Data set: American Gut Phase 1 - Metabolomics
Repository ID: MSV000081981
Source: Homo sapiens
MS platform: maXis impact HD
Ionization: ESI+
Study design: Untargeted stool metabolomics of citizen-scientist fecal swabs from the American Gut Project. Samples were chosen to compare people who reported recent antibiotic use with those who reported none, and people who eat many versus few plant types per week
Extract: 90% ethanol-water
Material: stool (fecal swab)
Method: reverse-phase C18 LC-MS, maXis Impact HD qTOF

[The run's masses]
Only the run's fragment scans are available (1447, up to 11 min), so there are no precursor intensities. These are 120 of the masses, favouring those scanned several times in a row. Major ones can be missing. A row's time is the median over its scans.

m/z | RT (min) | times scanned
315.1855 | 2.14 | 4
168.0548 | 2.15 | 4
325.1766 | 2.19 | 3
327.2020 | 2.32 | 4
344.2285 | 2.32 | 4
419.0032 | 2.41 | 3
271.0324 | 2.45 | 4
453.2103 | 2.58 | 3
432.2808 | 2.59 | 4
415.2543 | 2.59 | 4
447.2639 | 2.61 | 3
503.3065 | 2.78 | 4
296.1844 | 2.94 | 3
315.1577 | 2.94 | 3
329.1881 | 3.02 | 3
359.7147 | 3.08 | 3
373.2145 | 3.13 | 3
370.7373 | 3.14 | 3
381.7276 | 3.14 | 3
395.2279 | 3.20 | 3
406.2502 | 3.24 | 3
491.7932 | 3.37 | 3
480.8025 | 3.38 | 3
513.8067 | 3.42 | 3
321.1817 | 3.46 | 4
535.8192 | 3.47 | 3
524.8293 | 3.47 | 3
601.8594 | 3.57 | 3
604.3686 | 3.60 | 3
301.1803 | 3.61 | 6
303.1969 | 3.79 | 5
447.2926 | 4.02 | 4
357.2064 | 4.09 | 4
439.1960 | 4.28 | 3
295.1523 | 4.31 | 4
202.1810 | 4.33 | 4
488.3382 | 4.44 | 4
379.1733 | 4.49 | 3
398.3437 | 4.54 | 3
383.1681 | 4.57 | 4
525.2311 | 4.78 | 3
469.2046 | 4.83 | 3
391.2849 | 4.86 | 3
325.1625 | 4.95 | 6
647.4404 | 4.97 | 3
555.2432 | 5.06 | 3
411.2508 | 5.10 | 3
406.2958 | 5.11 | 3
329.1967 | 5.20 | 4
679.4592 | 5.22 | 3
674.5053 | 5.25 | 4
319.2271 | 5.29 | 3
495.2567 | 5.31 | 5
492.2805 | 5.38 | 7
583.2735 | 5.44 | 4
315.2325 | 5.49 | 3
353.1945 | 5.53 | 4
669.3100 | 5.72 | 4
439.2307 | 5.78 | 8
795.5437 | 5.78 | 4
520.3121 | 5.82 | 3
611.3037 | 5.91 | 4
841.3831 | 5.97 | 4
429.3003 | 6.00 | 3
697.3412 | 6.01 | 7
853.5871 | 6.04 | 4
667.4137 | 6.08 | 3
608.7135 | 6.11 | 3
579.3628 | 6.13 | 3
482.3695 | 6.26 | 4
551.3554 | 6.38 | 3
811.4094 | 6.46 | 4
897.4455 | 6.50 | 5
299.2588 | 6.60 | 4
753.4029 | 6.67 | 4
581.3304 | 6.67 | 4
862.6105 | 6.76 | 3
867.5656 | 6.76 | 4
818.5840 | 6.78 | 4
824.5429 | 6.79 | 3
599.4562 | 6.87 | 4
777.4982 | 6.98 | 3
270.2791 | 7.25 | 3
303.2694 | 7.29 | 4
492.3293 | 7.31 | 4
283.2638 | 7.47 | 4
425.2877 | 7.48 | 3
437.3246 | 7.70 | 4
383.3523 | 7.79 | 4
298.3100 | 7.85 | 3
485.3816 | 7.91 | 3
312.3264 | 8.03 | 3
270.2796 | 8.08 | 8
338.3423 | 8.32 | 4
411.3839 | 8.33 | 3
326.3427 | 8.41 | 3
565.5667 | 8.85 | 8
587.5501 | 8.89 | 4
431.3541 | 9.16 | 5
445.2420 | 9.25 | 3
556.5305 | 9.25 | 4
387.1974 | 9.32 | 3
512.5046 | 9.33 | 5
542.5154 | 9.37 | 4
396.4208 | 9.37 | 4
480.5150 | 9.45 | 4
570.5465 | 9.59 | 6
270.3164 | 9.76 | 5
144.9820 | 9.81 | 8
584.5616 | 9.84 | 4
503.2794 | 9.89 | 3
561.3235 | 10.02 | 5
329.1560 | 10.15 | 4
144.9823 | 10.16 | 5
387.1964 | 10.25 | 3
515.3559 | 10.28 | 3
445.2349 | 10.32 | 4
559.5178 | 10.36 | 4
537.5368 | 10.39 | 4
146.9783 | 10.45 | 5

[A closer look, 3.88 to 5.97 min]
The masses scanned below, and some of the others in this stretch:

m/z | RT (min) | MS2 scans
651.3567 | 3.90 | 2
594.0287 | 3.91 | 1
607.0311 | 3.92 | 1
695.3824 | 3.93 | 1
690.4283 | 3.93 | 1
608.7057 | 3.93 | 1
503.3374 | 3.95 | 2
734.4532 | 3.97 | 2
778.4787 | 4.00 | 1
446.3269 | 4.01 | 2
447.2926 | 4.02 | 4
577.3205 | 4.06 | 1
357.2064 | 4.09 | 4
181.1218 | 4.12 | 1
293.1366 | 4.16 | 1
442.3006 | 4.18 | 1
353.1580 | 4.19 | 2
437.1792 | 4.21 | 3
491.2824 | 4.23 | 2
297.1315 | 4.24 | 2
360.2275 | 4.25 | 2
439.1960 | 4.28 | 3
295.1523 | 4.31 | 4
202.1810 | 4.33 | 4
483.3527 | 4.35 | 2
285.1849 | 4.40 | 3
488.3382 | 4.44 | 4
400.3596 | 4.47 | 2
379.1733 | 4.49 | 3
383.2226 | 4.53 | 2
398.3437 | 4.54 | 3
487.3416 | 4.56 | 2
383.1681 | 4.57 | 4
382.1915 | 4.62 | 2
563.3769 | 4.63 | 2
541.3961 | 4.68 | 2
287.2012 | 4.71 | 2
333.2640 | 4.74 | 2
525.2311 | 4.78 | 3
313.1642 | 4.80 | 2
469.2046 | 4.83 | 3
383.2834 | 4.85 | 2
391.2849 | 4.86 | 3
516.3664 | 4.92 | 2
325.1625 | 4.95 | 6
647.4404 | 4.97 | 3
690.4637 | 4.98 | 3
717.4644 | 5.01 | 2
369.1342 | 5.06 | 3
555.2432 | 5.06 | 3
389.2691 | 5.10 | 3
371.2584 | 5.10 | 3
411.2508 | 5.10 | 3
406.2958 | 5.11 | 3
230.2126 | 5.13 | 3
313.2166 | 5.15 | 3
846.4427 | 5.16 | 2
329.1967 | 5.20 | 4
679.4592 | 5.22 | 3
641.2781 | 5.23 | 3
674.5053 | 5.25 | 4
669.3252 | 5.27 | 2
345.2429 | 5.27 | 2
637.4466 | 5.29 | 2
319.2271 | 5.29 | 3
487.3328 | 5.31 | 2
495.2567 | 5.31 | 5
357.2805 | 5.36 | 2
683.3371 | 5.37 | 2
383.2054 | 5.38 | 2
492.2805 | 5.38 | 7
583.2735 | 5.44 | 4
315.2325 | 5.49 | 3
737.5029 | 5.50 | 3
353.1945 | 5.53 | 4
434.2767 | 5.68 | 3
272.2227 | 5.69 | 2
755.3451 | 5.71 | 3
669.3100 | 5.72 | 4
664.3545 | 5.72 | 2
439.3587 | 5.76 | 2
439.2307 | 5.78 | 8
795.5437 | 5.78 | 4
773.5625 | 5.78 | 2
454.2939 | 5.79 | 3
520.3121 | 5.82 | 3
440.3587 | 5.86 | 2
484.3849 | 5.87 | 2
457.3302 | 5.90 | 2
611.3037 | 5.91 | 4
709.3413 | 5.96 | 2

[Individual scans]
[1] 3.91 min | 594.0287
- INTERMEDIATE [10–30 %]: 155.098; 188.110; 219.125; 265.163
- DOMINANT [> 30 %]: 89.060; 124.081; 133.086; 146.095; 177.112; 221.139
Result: Small ions: 133.086 C6H13O3+, 89.060 C4H9O2+. No confident formula. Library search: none.

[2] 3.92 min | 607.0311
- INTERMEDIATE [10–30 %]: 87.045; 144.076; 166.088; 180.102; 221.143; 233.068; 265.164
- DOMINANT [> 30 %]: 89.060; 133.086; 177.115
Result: Small ions: 144.076 C5H10N3O2+, 133.086 C6H13O3+, 89.060 C4H9O2+, 87.045 C4H7O2+. No confident formula. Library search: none.

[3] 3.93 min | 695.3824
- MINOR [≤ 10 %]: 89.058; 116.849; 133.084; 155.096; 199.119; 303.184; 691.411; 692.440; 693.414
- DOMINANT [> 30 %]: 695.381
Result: Tentative composition C31H60NaO15+. Another ion of the same compound would help confirm this.

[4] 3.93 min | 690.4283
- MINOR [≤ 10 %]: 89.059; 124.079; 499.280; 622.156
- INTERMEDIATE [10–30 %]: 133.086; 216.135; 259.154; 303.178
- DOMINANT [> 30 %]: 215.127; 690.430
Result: Ion C31H64NO15+, likely [M+NH4]+ of C31H60O15; structure open. This scan alone may not settle the call. Confidence 0.74.
Possible structures for C31H60O15 [M+NH4]+ (probability): 0.14 O=C(O)CCCCCCCC(=O)OCCOCCOCCOCCOCCOCCOCCOCCOCCOCCOCCO (in silico) | 0.86 something else
Annotated peaks: 89.059 C4H9O2+ | 133.086 C6H13O3+ | 215.127 C11H19O4+ | 259.154 C13H23O5+ | 303.178 C15H27O6+ | 690.430 C31H64NO15+ precursor

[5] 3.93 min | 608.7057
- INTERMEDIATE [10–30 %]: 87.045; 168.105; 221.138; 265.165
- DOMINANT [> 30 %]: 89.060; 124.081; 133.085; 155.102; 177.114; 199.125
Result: Small ions: 89.060 C4H9O2+, 87.045 C4H7O2+. No confident formula. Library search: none.

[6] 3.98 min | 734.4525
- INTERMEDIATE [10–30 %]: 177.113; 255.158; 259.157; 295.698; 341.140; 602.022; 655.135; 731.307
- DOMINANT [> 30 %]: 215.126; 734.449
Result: Composition C33H68NO16+; not identified further. This scan alone may not settle the call.

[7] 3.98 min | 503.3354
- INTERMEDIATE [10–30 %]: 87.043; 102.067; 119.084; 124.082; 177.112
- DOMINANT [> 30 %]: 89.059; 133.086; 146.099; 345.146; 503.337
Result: Small ions: 133.086 C6H13O3+, 89.059 C4H9O2+, 87.043 C4H7O2+. No confident formula. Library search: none.

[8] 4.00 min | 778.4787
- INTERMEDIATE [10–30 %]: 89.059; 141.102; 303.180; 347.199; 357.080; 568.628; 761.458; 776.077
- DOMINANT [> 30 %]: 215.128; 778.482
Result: Ion C35H72NO17+, likely [M+NH4]+ of C35H68O17; structure open. This scan alone may not settle the call. Confidence 0.90.
Possible structures for C35H68O17 [M+NH4]+ (probability): 0.19 O=C(O)CCCCCCCC(=O)OCCOCCOCCOCCOCCOCCOCCOCCOCCOCCOCCOCCOCCO (in silico) | 0.81 something else
Annotated peaks: 89.059 C4H9O2+ | 215.128 C11H19O4+ | 303.180 C15H27O6+ | 347.199 C24H27O2+ | 357.080 C15H17O10+ | 778.482 C35H72NO17+ precursor

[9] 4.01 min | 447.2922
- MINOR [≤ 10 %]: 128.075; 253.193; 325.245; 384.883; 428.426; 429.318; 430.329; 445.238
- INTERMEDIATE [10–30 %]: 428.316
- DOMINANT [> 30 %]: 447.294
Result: Tentative composition C21H44NaO8+. Another ion of the same compound would help confirm this.

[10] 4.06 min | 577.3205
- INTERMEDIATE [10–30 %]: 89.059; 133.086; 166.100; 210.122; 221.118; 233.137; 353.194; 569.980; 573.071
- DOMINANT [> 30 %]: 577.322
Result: Tentative composition C28H49O12+. This scan alone may not settle the call.

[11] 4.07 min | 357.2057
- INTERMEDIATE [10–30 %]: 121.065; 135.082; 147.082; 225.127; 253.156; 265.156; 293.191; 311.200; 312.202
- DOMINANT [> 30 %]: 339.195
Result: Ion C22H29O4+, likely [M+H]+ of C22H28O4; structure open. Confidence 0.73.
Possible structures (probability): 0.14 CC1CC2C3CCC4=CC(=O)C=CC4(C)C34OC4CC2(C)C1C(=O)CO as [M+H]+ | 0.04 CC12C=CC(=O)C=C1CCC1C2C(=O)CC2(C)C(C(=O)CO)CCCC12 as [M+H]+ | 0.03 methylprednisolone, CC1CC2C(C(O)CC3(C)C2CCC3(O)C(=O)CO)C2(C)C=CC(=O)C=C12 as [M+H-H2O]+ | 0.79 something else
Annotated peaks: 121.065 C8H9O+ | 225.127 C16H17O+ | 293.191 C21H25O+ (CH2O2 + H2O lost) | 311.200 C21H27O2+ (CH2O2 lost) | 339.195 C22H27O3+ (H2O lost)

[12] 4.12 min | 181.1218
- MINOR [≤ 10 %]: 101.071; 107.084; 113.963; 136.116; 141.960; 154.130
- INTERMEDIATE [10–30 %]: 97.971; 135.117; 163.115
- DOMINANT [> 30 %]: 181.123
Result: Tentative composition C11H17O2+.

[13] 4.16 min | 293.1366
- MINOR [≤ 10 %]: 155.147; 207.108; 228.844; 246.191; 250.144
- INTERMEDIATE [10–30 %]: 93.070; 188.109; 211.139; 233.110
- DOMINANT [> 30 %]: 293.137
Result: Tentative composition C14H22NaO5+. This scan alone may not settle the call.

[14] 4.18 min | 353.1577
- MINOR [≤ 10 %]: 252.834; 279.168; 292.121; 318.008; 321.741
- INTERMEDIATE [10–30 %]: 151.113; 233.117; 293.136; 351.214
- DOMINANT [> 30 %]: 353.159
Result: Tentative composition C16H26NaO7+.

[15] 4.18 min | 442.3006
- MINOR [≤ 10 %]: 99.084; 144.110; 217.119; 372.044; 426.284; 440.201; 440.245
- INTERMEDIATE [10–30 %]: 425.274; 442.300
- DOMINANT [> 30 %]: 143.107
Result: Tentative composition C20H44NO9+. Confidence 0.60.
Annotated peaks: 143.107 C8H15O2+ | 425.274 C20H41O9+ (NH3 lost) | 442.300 C20H44NO9+ precursor

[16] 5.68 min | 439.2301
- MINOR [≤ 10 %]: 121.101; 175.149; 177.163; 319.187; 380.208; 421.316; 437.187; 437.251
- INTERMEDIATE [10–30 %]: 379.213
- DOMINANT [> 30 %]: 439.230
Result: Tentative composition C21H36NaO8+. Confidence 0.80.
Annotated peaks: 121.101 C9H13+ | 177.163 C13H21+ | 319.187 C17H28NaO4+ | 379.213 C21H31O6+ | 439.230 C21H36NaO8+ precursor

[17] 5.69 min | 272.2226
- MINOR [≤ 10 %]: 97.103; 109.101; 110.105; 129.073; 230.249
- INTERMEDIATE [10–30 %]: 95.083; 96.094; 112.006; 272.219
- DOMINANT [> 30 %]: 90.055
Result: [M+H]+ of C15H29NO3; a weak lead is 2-(dodecanoylamino)propanoic acid, CCCCCCCCCCCC(=O)NC(C)C(=O)O or something close to it. Confidence 0.57. Likely class: Carboxylic acids and derivatives.
Annotated peaks: 90.055 C3H8NO2+ | 109.101 C8H13+ | 272.219 C15H30NO3+ precursor

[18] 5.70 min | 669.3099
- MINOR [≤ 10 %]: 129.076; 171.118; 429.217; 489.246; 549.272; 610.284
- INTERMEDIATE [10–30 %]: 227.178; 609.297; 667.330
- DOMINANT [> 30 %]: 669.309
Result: Tentative composition C31H50NaO14+. This scan alone may not settle the call.

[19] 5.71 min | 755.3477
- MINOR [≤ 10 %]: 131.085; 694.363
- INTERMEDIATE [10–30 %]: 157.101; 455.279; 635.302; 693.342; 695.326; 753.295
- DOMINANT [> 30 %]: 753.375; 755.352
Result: Losses from the precursor: C2H4O2 to 695.326. Small ions: 157.101 C12H13+, 131.085 C10H11+. No confident formula. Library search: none.

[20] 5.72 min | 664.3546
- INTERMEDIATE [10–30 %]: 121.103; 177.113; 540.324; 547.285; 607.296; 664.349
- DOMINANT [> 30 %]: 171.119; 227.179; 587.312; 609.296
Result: Tentative composition C31H54NO14+. This scan alone may not settle the call. Confidence 0.79.
Annotated peaks: 227.179 C17H23+ | 607.296 C28H47O14+ (C3H7N lost) | 609.296 C27H47NO14+• | 664.349 C31H54NO14+ precursor

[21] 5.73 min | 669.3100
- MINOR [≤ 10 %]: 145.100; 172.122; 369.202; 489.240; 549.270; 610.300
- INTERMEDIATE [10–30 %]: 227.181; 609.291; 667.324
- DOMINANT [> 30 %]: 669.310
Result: Tentative composition C31H50NaO14+. This scan alone may not settle the call. Confidence 0.90.
Annotated peaks: 369.202 C21H30NaO4+ | 549.270 C29H41O10+ | 610.300 C31H46O12+• | 669.310 C31H50NaO14+ precursor

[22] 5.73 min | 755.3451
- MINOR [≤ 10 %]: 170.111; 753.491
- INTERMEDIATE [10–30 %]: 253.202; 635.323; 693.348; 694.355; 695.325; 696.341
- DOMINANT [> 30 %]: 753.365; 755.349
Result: Tentative composition C35H56NaO16+. Another ion of the same compound would help confirm this.

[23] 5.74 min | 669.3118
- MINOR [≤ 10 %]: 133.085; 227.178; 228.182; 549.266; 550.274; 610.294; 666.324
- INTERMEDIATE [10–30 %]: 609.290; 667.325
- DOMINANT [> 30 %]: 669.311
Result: Tentative composition C31H50NaO14+. This scan alone may not settle the call.

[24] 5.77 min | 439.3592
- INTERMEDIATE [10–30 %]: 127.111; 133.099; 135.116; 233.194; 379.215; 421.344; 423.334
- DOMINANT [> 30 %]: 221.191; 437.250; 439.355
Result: Composition C30H47O2+; not identified further. This scan alone may not settle the call.

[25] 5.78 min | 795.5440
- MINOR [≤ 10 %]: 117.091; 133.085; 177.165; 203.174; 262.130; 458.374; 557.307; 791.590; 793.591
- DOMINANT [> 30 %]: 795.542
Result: Tentative composition C39H80NaO14+. Another ion of the same compound would help confirm this.

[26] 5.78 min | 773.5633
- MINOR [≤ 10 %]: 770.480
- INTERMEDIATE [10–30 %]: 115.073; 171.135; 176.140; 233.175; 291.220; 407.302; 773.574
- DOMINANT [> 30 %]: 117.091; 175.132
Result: Ion C39H81O14+, likely [M+H]+ of C39H80O14; structure open. Confidence 0.75.
Possible structures for C39H80O14 [M+H]+ (probability): 0.38 CC(O)COC(C)COC(C)COC(C)COC(C)COC(C)COC(C)COC(C)COC(C)COC(C)COC(C)COC(C)COC(C)CO | 0.62 something else
Annotated peaks: 117.091 C6H13O2+ | 175.132 C9H19O3+ | 233.175 C12H25O4+ | 407.302 C21H43O7+

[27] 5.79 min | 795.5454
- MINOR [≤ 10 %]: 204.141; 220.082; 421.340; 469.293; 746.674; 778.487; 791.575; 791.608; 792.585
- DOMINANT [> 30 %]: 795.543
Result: Comes out with scan 26, and the two masses fit one molecule, C39H80O14, as [M+H]+ there and [M+Na]+ here. That would make the ion C39H80NaO14+.

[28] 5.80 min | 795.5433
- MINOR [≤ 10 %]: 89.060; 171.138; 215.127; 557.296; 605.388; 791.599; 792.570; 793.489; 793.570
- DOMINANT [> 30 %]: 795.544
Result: Appears at about the same time as scan 26, and the two masses fit one molecule, C39H80O14, as [M+H]+ there and [M+Na]+ here. So this ion is probably C39H80NaO14+.

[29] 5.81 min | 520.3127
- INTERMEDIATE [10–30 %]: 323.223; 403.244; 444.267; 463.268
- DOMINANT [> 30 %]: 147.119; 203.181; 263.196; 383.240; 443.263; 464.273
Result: Tentative composition C25H46NO10+. This scan alone may not settle the call.

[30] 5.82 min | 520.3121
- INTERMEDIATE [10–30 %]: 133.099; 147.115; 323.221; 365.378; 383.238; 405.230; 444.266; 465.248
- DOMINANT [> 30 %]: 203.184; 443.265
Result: Tentative composition C25H46NO10+. This scan alone may not settle the call. Some main peaks are unassigned, so the spectrum may be mixed.

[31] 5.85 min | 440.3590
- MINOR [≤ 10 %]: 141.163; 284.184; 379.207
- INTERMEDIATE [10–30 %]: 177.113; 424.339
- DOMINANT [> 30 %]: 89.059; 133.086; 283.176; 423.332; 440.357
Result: Ion C22H50NO7+, likely [M+NH4]+ of C22H46O7; structure open. Confidence 0.92. Likely class: Organooxygen compounds. This scan alone may not settle the call.
Possible structures for C22H46O7 [M+NH4]+ (probability): 0.37 CCCCCCCCCCOCCOCCOCCOCCOCCOCCO | 0.04 CCCCCCCCC(C)OCCOCCOCCOCCOCCOCCO (in silico) | 0.04 CCCCCC(CCC)COCCOCCOCCOCCOCCOCCO | 0.55 something else
Annotated peaks: 89.059 C4H9O2+ | 133.086 C6H13O3+ | 141.163 C10H21+ | 283.176 C12H27O7+ | 423.332 C22H47O7+ (NH3 lost) | 440.357 C22H50NO7+ precursor

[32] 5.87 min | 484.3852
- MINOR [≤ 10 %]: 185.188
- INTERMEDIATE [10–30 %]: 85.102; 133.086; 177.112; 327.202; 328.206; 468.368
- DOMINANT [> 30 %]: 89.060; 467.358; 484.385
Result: [M+NH4]+ of C24H50O8; a weak lead is CCCCCCCCCCOCCOCCOCCOCCOCCOCCOCCO or something close to it. Confidence 0.56.
Annotated peaks: 89.060 C4H9O2+ | 133.086 C6H13O3+ | 177.112 C8H17O4+ | 185.188 C12H25O+ | 327.202 C14H31O8+ | 467.358 C24H51O8+ (NH3 lost) | 484.385 C24H54NO8+ precursor

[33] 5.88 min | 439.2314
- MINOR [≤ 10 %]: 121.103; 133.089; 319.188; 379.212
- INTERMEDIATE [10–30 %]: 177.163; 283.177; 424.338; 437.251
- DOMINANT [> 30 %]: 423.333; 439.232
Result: Tentative composition C21H36NaO8+. This scan alone may not settle the call.

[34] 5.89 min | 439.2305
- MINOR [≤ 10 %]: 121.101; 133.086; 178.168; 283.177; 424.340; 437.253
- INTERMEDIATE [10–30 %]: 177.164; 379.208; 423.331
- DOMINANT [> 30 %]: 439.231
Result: Ion C21H36NaO8+, likely [M+Na]+ of C21H36O8; structure open.

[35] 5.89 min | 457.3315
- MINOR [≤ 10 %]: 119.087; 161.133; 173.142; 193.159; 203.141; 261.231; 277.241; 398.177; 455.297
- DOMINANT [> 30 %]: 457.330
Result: Tentative composition C29H45O4+. This scan alone may not settle the call.

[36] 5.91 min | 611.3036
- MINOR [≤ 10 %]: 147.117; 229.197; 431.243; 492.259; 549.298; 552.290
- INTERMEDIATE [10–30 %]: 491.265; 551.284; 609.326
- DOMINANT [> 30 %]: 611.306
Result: Tentative composition C29H48NaO12+. This scan alone may not settle the call. Confidence 0.82.
Annotated peaks: 147.117 C11H15+ | 491.265 C27H39O8+ | 611.306 C29H48NaO12+ precursor

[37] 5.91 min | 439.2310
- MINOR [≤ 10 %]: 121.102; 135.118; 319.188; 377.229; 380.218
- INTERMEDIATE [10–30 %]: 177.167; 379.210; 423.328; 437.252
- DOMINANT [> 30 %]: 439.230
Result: Tentative composition C21H36NaO8+. This scan alone may not settle the call. Confidence 0.84.
Annotated peaks: 121.102 C9H13+ | 319.188 C17H28NaO4+ | 377.229 C20H34NaO5+ (CH2O3 lost) | 379.210 C19H32NaO6+ (C2H4O2 lost) | 439.230 C21H36NaO8+ precursor

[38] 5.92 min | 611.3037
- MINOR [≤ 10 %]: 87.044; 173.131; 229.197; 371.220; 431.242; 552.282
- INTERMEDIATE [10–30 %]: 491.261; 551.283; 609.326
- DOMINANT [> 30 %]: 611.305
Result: Tentative composition C29H48NaO12+. This scan alone may not settle the call. Confidence 0.81.
Annotated peaks: 87.044 C4H7O2+ | 173.131 C13H17+ | 371.220 C21H32NaO4+ | 611.305 C29H48NaO12+ precursor

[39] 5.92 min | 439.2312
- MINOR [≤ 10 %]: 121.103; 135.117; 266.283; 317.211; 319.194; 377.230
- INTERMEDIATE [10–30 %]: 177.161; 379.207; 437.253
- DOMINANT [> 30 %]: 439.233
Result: Small ions: 135.117 C10H15+. No confident formula. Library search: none.

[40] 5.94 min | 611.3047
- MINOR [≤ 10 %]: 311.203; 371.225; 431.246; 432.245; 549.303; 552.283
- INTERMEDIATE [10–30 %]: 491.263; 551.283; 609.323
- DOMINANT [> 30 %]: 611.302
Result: Tentative composition C29H48NaO12+. This scan alone may not settle the call. Confidence 0.86.
Annotated peaks: 371.225 C16H35O9+ | 431.246 C18H39O11+ | 432.245 C23H37NaO6+• | 549.303 C28H46NaO9+ (CH2O3 lost) | 551.283 C27H44NaO10+ (C2H4O2 lost) | 611.302 C29H48NaO12+ precursor

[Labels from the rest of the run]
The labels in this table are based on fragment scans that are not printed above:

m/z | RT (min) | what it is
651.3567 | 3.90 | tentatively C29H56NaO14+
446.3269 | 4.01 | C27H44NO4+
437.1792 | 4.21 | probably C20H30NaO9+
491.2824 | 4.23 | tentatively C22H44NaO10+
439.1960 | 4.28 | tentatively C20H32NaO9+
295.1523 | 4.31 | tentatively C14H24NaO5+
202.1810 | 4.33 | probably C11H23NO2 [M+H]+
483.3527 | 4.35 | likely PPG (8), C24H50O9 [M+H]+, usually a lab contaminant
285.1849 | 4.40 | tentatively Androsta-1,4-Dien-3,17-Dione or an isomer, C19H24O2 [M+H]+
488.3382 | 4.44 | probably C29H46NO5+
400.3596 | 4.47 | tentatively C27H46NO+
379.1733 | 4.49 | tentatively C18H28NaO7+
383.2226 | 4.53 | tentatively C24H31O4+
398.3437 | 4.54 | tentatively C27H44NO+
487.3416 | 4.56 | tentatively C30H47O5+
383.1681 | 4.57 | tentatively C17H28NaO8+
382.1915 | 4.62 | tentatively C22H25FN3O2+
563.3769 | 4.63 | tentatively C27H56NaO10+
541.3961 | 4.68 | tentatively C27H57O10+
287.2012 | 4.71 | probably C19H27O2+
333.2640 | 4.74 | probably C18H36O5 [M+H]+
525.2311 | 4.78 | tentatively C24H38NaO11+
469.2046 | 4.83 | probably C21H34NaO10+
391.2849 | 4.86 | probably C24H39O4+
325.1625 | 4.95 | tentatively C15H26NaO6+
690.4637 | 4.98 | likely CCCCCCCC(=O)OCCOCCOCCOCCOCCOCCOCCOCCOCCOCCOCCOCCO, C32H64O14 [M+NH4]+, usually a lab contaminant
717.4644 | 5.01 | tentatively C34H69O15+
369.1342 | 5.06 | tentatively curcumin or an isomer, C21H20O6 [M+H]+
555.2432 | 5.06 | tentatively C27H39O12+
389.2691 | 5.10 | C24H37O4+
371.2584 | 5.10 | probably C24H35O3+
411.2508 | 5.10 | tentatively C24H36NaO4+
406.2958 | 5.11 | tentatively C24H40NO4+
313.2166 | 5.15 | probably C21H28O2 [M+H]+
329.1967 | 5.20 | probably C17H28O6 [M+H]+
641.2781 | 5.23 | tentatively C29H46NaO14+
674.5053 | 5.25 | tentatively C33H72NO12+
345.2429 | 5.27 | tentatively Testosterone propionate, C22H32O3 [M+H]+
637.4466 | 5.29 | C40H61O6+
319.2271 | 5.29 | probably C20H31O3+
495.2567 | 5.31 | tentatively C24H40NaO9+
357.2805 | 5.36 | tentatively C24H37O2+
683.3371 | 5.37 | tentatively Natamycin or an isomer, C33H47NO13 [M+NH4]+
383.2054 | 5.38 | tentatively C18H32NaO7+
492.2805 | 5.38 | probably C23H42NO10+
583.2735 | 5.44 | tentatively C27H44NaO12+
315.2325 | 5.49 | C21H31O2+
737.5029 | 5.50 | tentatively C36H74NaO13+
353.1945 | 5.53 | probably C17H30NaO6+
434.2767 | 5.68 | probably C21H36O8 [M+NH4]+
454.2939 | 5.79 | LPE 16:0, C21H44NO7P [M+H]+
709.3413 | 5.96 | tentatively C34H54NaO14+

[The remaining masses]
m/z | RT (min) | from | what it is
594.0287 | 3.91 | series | probably a PEG-type polymer or detergent, in a series with steps of C2H4O
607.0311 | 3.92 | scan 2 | not assigned
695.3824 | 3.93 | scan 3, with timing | probably [M+Na]+ of the molecule that gives 690.4283 (C31H60O15)
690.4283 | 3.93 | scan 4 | probably C31H60O15 [M+NH4]+
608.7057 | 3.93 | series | probably a PEG-type polymer or detergent, in a series with steps of C2H4O
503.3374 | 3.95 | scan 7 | not assigned
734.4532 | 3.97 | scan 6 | probably C33H68NO16+
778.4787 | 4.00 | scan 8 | probably C35H68O17 [M+NH4]+
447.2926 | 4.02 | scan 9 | tentatively C21H44NaO8+
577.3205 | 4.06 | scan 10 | tentatively C28H49O12+
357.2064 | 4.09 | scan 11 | probably C22H28O4 [M+H]+
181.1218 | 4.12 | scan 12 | tentatively C11H17O2+
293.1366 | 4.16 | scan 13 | tentatively C14H22NaO5+
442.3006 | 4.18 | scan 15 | tentatively C20H44NO9+
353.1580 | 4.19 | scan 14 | tentatively C16H26NaO7+
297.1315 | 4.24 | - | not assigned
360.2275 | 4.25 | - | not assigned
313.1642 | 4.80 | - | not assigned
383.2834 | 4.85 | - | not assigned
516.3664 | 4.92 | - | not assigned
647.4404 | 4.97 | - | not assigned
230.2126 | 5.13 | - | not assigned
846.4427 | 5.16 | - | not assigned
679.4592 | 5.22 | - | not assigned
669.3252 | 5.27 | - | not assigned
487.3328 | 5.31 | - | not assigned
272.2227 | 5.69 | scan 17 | tentatively 2-(dodecanoylamino)propanoic acid or an isomer, C15H29NO3 [M+H]+
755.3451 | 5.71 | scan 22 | tentatively C35H56NaO16+
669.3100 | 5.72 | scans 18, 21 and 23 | tentatively C31H50NaO14+
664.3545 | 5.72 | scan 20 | tentatively C31H54NO14+
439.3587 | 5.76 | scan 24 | probably C30H47O2+
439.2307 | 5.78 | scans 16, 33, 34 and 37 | probably C21H36O8 [M+Na]+
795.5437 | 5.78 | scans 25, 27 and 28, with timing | probably [M+Na]+ of the molecule that gives 773.5625 (C39H80O14)
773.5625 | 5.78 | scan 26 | probably C39H80O14 [M+H]+
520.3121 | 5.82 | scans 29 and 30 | tentatively C25H46NO10+
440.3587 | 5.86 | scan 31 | probably C22H46O7 [M+NH4]+
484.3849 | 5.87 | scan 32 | tentatively CCCCCCCCCCOCCOCCOCCOCCOCCOCCOCCO or an isomer, C24H50O8 [M+NH4]+, usually a lab contaminant
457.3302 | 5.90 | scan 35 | tentatively C29H45O4+
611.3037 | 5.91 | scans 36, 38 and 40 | tentatively C29H48NaO12+

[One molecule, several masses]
- At 3.93 min, 2 masses probably come from one molecule, C31H60O15: 690.4283 [M+NH4]+ and 695.3824 [M+Na]+.
- At 5.78 min, 2 masses probably come from one molecule, C39H80O14: 773.5625 [M+H]+ and 795.5437 [M+Na]+.